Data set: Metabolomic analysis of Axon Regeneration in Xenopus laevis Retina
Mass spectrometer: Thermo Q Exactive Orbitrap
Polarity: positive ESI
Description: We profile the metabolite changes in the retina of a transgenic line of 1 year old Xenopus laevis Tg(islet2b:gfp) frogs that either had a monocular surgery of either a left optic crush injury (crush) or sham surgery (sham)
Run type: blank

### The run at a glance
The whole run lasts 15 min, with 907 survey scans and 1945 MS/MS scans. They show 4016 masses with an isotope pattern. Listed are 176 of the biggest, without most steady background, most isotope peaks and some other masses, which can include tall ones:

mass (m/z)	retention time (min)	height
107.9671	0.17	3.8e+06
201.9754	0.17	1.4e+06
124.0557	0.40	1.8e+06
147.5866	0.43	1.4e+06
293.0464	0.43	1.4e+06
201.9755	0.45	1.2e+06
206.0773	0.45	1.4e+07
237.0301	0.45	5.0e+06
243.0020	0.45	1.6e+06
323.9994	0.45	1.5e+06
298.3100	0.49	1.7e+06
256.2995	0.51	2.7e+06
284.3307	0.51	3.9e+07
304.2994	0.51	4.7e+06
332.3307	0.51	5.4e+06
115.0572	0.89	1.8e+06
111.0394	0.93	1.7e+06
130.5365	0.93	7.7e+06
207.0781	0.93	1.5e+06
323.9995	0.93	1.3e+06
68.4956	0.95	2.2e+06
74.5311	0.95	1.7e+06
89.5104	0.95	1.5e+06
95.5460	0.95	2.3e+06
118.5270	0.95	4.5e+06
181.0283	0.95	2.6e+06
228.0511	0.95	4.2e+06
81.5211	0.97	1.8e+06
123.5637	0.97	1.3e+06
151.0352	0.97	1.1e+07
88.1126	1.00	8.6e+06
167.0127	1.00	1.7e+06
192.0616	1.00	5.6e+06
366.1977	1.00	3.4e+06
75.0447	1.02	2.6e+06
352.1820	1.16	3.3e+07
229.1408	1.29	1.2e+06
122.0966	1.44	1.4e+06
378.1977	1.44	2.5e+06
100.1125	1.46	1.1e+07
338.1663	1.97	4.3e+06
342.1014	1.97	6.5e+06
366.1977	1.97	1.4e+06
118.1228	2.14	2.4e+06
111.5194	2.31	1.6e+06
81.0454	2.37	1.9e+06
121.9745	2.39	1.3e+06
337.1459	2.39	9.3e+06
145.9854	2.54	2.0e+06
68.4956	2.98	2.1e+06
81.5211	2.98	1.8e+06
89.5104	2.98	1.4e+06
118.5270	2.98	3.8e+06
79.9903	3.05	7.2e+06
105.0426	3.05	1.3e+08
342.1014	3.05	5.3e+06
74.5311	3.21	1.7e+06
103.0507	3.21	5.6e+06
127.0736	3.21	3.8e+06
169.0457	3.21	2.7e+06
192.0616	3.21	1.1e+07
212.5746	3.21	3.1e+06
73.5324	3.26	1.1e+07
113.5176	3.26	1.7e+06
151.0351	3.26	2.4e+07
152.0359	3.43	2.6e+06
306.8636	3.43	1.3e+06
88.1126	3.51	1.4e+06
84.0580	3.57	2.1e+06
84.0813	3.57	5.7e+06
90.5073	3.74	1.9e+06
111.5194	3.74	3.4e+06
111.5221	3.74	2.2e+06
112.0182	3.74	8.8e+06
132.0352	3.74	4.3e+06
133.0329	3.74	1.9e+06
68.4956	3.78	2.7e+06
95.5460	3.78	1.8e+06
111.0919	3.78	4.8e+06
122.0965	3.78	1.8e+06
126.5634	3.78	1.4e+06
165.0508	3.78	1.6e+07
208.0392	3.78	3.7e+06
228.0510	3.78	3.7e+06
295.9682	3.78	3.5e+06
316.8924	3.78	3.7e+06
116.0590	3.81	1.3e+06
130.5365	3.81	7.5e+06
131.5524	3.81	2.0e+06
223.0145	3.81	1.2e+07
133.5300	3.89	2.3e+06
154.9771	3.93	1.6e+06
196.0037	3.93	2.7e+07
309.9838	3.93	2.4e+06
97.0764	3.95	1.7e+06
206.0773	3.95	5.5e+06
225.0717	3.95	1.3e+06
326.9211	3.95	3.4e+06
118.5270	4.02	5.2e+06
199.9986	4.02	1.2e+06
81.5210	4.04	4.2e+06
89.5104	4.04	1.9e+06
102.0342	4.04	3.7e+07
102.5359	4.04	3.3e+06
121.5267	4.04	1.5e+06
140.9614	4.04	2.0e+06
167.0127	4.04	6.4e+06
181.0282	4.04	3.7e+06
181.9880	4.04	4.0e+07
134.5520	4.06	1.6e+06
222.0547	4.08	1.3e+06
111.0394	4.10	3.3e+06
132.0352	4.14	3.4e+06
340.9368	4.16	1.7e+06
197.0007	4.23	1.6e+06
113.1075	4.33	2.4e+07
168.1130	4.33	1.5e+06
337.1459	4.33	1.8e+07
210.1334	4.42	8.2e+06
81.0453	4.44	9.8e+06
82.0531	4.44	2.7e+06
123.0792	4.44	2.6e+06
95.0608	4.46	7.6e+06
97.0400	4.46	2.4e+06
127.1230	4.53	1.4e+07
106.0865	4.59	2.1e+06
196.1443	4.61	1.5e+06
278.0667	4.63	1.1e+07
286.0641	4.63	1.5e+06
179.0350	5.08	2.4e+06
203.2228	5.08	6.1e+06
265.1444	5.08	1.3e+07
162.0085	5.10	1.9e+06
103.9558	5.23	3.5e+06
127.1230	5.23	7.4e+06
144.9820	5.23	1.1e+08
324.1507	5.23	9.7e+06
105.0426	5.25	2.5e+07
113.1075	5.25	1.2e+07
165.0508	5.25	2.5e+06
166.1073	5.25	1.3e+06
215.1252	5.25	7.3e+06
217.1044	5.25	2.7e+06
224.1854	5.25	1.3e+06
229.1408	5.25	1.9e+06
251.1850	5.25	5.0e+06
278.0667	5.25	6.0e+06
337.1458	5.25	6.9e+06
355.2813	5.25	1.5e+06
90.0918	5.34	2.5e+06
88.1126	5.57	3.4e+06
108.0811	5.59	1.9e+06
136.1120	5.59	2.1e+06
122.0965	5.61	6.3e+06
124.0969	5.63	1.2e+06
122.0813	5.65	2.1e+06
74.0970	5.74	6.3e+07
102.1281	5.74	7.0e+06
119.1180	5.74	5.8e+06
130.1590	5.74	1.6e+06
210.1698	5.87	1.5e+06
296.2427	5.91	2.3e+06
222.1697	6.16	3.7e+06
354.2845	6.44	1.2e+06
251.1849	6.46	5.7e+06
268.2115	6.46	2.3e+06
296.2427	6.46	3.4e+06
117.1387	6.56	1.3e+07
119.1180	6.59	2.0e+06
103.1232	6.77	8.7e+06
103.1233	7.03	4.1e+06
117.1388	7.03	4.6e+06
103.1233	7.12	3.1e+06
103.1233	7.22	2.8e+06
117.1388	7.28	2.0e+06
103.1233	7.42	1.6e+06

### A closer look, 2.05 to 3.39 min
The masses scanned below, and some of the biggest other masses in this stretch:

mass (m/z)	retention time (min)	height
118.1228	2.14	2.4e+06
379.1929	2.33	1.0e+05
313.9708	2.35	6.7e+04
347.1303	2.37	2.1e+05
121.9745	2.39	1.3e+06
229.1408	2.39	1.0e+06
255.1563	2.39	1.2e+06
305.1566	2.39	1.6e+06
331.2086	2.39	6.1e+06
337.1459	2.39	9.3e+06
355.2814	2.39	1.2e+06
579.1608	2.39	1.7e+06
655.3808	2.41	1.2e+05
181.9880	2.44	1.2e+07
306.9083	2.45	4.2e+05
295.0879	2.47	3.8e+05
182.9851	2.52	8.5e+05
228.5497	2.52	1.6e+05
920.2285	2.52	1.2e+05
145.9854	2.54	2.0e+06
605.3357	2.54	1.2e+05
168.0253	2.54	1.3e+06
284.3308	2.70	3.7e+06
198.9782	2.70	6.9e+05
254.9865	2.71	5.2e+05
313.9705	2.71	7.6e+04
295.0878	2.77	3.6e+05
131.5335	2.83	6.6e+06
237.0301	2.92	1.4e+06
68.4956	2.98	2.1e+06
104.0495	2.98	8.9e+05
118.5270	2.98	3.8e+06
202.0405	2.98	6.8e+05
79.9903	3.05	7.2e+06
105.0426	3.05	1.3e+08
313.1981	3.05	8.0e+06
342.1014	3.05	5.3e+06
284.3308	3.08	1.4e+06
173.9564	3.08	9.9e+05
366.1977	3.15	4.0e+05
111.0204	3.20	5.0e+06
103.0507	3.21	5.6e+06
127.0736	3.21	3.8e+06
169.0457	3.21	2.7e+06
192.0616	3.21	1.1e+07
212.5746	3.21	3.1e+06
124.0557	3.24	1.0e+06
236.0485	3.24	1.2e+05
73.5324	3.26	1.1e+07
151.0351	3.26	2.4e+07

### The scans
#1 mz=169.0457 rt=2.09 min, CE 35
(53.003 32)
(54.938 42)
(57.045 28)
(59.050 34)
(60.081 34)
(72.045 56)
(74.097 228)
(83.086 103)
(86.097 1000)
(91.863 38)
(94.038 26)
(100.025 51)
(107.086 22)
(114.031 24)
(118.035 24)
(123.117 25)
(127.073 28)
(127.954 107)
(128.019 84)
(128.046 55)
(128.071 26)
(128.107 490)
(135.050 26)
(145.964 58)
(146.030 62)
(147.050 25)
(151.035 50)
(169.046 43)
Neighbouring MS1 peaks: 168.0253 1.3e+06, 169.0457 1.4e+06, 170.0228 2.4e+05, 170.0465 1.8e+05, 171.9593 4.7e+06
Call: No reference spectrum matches. Formula: undetermined.

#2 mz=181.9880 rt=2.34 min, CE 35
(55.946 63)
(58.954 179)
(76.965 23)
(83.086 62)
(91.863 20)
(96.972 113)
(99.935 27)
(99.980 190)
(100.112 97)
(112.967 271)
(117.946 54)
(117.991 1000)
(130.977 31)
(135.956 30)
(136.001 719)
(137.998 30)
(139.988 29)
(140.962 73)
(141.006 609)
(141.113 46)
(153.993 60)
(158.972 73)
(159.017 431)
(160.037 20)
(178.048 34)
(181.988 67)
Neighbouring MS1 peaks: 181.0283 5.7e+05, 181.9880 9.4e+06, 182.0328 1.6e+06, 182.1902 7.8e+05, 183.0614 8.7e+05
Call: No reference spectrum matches. Formula: undetermined.

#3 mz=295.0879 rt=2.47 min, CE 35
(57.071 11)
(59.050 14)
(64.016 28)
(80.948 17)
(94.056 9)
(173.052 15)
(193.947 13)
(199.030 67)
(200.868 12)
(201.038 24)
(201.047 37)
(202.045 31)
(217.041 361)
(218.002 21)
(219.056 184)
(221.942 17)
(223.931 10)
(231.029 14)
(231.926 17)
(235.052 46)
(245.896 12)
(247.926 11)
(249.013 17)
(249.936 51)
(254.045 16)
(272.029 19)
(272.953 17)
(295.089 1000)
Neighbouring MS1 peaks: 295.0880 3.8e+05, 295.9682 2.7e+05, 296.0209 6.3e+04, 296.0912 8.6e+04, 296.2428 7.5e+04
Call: Ion C18H16O2P+, likely [M+H]+ of C18H15O2P; structure open. Likely class: Benzene and substituted derivatives.
Peak formulas, by exact mass:
295.089: C18H16O2P+ precursor
219.056: C12H12O2P+
217.041: C12H10O2P+
Chance of each structure for C18H15O2P [M+H]+:
0.37 O=P(c1ccccc1)(c1ccccc1)c1ccccc1O
0.04 Phenol, 4-(diphenylphosphinyl)-, O=P(c1ccccc1)(c1ccccc1)c1ccc(O)cc1
0.03 c1ccc(P2(c3ccccc3)(c3ccccc3)OO2)cc1
0.56 other

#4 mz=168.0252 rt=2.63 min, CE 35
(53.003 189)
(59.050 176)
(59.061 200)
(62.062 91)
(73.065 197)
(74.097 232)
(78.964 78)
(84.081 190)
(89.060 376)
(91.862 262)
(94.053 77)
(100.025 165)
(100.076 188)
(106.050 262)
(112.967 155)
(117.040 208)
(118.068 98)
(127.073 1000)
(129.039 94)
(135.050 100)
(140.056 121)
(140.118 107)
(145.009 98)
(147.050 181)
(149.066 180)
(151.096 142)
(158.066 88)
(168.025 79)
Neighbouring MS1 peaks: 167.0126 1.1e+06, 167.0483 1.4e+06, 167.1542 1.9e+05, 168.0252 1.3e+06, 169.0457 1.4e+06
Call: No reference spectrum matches. Formula: undetermined.

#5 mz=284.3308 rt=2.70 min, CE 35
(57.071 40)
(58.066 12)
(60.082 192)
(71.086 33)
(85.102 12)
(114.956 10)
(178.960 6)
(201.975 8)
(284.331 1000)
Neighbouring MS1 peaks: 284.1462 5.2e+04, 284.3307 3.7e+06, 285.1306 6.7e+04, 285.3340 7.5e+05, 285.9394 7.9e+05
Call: Ion C19H42N+, likely [M]+ of C19H42N; structure open. Likely class: Organonitrogen compounds.
Peak formulas, by exact mass:
284.331: C19H42N+ precursor
85.102: C6H13+
71.086: C5H11+
60.082: C3H10N+
58.066: C3H8N+
57.071: C4H9+
Chance of each structure for C19H42N [M]+:
0.14 cetrimonium, CCCCCCCCCCCCCCCC[N+](C)(C)C
0.86 other

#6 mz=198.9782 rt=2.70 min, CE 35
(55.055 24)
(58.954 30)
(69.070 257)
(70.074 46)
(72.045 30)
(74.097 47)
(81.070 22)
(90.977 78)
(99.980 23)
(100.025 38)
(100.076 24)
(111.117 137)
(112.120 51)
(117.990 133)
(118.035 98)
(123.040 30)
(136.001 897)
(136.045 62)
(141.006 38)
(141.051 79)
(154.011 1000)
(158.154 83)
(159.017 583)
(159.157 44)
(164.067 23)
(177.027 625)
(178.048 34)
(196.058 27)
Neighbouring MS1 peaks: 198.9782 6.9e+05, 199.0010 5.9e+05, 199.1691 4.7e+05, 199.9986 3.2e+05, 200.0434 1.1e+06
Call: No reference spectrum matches. Formula: undetermined. The spectrum may be mixed.

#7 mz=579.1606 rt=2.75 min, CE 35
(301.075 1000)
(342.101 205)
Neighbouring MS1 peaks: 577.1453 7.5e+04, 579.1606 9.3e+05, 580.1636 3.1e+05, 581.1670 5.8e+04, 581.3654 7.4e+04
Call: Ion formula probably C36H30NaO2P2+.

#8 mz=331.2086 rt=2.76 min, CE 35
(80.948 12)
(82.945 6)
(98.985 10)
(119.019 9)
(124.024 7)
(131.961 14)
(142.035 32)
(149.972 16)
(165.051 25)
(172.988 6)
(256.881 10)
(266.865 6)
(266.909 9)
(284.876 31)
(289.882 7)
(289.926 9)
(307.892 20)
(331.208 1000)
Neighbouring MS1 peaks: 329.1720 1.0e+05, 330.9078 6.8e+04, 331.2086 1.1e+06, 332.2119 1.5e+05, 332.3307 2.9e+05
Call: Ion formula probably C15H32NaO6+. This ion alone may not settle the call.

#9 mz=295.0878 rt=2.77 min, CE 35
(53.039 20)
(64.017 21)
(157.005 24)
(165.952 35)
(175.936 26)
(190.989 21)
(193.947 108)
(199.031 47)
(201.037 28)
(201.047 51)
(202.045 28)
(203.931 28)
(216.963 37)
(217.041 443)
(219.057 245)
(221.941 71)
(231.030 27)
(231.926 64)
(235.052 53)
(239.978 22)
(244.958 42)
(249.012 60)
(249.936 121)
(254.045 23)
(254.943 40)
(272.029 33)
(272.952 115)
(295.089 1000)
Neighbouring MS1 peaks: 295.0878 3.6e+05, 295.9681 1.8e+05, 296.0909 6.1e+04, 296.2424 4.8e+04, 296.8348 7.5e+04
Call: Ion C18H16O2P+, likely [M+H]+ of C18H15O2P; structure open. Likely class: Benzene and substituted derivatives.
Peak formulas, by exact mass:
295.089: C18H16O2P+ precursor
219.057: C12H12O2P+
217.041: C12H10O2P+
Chance of each structure for C18H15O2P [M+H]+:
0.37 O=P(c1ccccc1)(c1ccccc1)c1ccccc1O
0.04 Phenol, 4-(diphenylphosphinyl)-, O=P(c1ccccc1)(c1ccccc1)c1ccc(O)cc1
0.03 c1ccc(P2(c3ccccc3)(c3ccccc3)OO2)cc1
0.56 other

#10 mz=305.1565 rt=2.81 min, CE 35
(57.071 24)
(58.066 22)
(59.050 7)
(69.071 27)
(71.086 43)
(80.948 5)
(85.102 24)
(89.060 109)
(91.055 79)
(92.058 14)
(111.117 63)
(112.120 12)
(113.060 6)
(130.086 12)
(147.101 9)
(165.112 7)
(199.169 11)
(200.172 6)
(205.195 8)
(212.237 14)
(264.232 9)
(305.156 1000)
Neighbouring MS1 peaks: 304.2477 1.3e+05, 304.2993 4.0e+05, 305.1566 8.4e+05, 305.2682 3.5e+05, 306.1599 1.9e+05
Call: [M+Na]+ of C12H26O7, probably Hexaethylene glycol, OCCOCCOCCOCCOCCOCCO. Likely class: Organooxygen compounds. This ion alone may not settle the call.
Peak formulas, by exact mass:
305.156: C12H26NaO7+ precursor
165.112: C7H17O4+ (piece *COCCOCCOCCO)
147.101: C7H15O3+
113.060: C6H9O2+
111.117: C8H15+
91.055: C7H7+
89.060: C4H9O2+ (piece *CCOCCO)
85.102: C6H13+
71.086: C5H11+
69.071: C5H9+
59.050: C3H7O+
57.071: C4H9+

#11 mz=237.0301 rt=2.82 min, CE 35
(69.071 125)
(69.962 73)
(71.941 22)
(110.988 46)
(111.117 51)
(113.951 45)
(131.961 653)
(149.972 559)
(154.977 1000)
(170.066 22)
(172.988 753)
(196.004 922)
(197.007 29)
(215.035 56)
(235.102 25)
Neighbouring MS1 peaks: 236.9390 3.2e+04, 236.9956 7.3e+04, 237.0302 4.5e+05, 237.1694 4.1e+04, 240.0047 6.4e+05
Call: Reads as inorganic or metal-containing ion.

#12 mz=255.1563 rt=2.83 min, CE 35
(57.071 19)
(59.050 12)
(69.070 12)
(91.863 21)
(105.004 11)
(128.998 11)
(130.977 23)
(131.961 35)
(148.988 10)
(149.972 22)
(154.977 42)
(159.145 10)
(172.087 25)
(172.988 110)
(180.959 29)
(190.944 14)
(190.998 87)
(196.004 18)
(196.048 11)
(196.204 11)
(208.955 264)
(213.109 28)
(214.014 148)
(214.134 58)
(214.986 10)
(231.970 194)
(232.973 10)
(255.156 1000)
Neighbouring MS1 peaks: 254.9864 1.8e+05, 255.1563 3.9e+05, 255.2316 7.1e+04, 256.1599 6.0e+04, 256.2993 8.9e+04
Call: Ion formula probably C12H24NaO4+. This ion alone may not settle the call.

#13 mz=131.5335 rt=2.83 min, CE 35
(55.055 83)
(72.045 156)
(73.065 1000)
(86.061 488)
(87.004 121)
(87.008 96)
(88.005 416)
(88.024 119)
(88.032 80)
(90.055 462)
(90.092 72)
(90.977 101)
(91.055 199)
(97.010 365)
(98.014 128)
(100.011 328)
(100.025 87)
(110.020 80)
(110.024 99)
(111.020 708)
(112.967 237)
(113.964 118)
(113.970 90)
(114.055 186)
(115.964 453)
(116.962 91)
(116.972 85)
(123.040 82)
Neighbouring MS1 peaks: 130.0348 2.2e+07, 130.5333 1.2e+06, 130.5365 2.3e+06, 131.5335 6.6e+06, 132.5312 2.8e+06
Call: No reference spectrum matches. Formula: undetermined.

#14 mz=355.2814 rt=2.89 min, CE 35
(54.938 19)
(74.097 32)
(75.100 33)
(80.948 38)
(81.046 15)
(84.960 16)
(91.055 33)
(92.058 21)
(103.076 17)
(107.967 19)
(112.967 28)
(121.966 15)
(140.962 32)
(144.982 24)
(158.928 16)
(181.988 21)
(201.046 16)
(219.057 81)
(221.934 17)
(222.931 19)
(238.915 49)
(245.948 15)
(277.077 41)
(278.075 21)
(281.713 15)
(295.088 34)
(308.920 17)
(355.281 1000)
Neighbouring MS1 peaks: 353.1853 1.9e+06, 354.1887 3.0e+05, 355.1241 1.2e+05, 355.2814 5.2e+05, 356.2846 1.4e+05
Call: Ion formula probably C19H40NaO4+. This ion alone may not settle the call.

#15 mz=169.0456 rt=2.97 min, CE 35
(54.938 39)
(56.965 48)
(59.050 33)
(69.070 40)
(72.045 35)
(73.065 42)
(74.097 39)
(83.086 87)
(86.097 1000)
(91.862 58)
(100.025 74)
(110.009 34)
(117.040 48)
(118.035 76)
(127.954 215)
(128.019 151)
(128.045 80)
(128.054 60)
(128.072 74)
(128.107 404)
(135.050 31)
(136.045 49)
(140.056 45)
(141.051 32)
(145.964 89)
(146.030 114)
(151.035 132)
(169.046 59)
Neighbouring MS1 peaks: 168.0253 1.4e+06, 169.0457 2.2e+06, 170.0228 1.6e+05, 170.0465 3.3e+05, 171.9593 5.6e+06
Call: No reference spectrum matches. Formula: undetermined. Losses from the precursor: H2O to 151.035.

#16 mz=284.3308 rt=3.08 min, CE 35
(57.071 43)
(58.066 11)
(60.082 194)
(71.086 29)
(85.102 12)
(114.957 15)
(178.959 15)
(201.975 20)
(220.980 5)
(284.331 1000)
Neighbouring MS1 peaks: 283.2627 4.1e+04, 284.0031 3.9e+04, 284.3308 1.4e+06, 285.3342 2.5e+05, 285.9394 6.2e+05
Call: Ion C19H42N+, likely [M]+ of C19H42N; structure open. Likely class: Organonitrogen compounds.
Peak formulas, by exact mass:
284.331: C19H42N+ precursor
85.102: C6H13+
71.086: C5H11+
60.082: C3H10N+
58.066: C3H8N+
57.071: C4H9+
Chance of each structure for C19H42N [M]+:
0.14 cetrimonium, CCCCCCCCCCCCCCCC[N+](C)(C)C
0.86 other

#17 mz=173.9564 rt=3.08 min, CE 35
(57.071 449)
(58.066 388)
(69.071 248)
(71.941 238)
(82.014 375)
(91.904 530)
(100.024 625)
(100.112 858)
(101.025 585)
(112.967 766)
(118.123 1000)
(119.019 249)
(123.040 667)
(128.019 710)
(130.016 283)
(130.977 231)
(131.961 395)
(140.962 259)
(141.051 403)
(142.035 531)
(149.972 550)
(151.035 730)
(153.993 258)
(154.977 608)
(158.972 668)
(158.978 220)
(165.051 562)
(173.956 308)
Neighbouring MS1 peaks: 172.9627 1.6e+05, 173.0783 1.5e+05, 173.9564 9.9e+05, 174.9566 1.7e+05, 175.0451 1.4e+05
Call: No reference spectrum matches. Formula: undetermined.

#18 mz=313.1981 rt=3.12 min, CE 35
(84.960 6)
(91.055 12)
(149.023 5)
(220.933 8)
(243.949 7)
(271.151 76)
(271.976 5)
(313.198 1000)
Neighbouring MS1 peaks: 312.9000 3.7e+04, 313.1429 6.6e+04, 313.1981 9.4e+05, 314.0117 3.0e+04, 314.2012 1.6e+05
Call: Ion formula probably C15H30NaO5+.

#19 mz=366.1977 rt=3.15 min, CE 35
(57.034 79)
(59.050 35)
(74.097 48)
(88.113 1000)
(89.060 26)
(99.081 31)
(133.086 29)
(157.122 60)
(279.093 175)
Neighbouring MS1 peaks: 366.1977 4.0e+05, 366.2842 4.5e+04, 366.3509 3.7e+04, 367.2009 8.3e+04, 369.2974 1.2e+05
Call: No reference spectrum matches. Candidate ion formulas, none certain: C22H25FN3O+, score 0.14. By mass alone: 157.122 C9H17O2+, 88.113 C5H14N+.

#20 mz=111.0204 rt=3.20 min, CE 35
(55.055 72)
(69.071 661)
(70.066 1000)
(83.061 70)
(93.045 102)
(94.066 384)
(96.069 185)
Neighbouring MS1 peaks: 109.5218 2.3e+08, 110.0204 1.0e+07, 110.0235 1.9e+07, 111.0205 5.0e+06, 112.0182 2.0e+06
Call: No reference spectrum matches. Formula: undetermined. The spectrum may be mixed.

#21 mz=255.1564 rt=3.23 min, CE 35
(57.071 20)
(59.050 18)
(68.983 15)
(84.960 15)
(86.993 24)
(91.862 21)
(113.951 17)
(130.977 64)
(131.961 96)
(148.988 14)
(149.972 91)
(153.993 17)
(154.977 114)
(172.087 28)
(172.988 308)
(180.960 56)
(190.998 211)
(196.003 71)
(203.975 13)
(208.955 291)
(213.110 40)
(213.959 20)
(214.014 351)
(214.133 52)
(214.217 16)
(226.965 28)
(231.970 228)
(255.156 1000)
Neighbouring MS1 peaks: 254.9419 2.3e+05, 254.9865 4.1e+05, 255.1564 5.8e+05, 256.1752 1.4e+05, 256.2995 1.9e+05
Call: The ion is C12H24NaO4+. This ion alone may not settle the call. Some main peaks are unassigned, so the spectrum may be mixed. The spectrum may be mixed.

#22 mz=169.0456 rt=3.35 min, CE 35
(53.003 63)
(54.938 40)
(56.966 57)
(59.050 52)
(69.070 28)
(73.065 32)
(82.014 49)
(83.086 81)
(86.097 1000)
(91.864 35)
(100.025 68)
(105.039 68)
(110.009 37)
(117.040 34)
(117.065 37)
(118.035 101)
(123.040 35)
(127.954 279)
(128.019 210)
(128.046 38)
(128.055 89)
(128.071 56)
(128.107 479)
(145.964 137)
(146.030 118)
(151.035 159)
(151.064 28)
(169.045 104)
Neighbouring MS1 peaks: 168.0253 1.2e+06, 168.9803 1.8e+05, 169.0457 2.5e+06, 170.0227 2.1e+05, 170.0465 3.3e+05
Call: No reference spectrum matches. Formula: undetermined. Losses from the precursor: H2O to 151.035.

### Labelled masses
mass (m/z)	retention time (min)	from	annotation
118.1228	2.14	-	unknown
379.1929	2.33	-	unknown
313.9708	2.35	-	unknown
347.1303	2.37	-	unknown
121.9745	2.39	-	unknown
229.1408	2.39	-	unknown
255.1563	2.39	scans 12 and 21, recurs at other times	tentatively C12H24NaO4+ (perhaps background, or a peak's tail)
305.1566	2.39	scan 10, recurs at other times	likely Hexaethylene glycol, C12H26O7 [M+Na]+, usually a lab contaminant (perhaps background, or a peak's tail)
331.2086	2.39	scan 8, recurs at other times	tentatively C15H32NaO6+ (perhaps background, or a peak's tail)
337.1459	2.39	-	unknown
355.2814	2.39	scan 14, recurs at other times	tentatively C19H40NaO4+ (perhaps background, or a peak's tail)
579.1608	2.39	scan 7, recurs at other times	tentatively C36H30NaO2P2+ (perhaps background, or a peak's tail)
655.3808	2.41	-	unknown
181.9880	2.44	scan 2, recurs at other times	unknown (perhaps background, or a peak's tail)
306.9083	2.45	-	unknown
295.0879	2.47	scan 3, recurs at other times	probably C18H15O2P [M+H]+ (perhaps background, or a peak's tail)
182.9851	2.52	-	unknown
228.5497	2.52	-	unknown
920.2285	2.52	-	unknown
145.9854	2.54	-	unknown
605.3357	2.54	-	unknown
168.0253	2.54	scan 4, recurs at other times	unknown (perhaps background, or a peak's tail)
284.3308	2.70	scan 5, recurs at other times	probably C19H42N [M]+ (perhaps background, or a peak's tail)
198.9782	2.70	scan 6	unknown
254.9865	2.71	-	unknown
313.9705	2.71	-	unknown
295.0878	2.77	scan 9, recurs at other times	probably C18H15O2P [M+H]+ (perhaps background, or a peak's tail)
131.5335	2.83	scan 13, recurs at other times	unknown (perhaps background, or a peak's tail)
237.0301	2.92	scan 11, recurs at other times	probably an inorganic or metal-containing ion (perhaps background, or a peak's tail)
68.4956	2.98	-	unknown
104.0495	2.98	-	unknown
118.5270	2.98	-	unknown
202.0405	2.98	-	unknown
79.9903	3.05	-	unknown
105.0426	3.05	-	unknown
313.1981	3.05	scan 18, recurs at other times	tentatively C15H30NaO5+ (perhaps background, or a peak's tail)
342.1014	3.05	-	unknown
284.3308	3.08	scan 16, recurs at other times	probably C19H42N [M]+ (perhaps background, or a peak's tail)
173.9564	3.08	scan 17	unknown
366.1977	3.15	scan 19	unknown
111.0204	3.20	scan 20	unknown
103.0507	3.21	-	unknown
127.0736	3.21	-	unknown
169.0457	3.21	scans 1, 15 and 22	unknown
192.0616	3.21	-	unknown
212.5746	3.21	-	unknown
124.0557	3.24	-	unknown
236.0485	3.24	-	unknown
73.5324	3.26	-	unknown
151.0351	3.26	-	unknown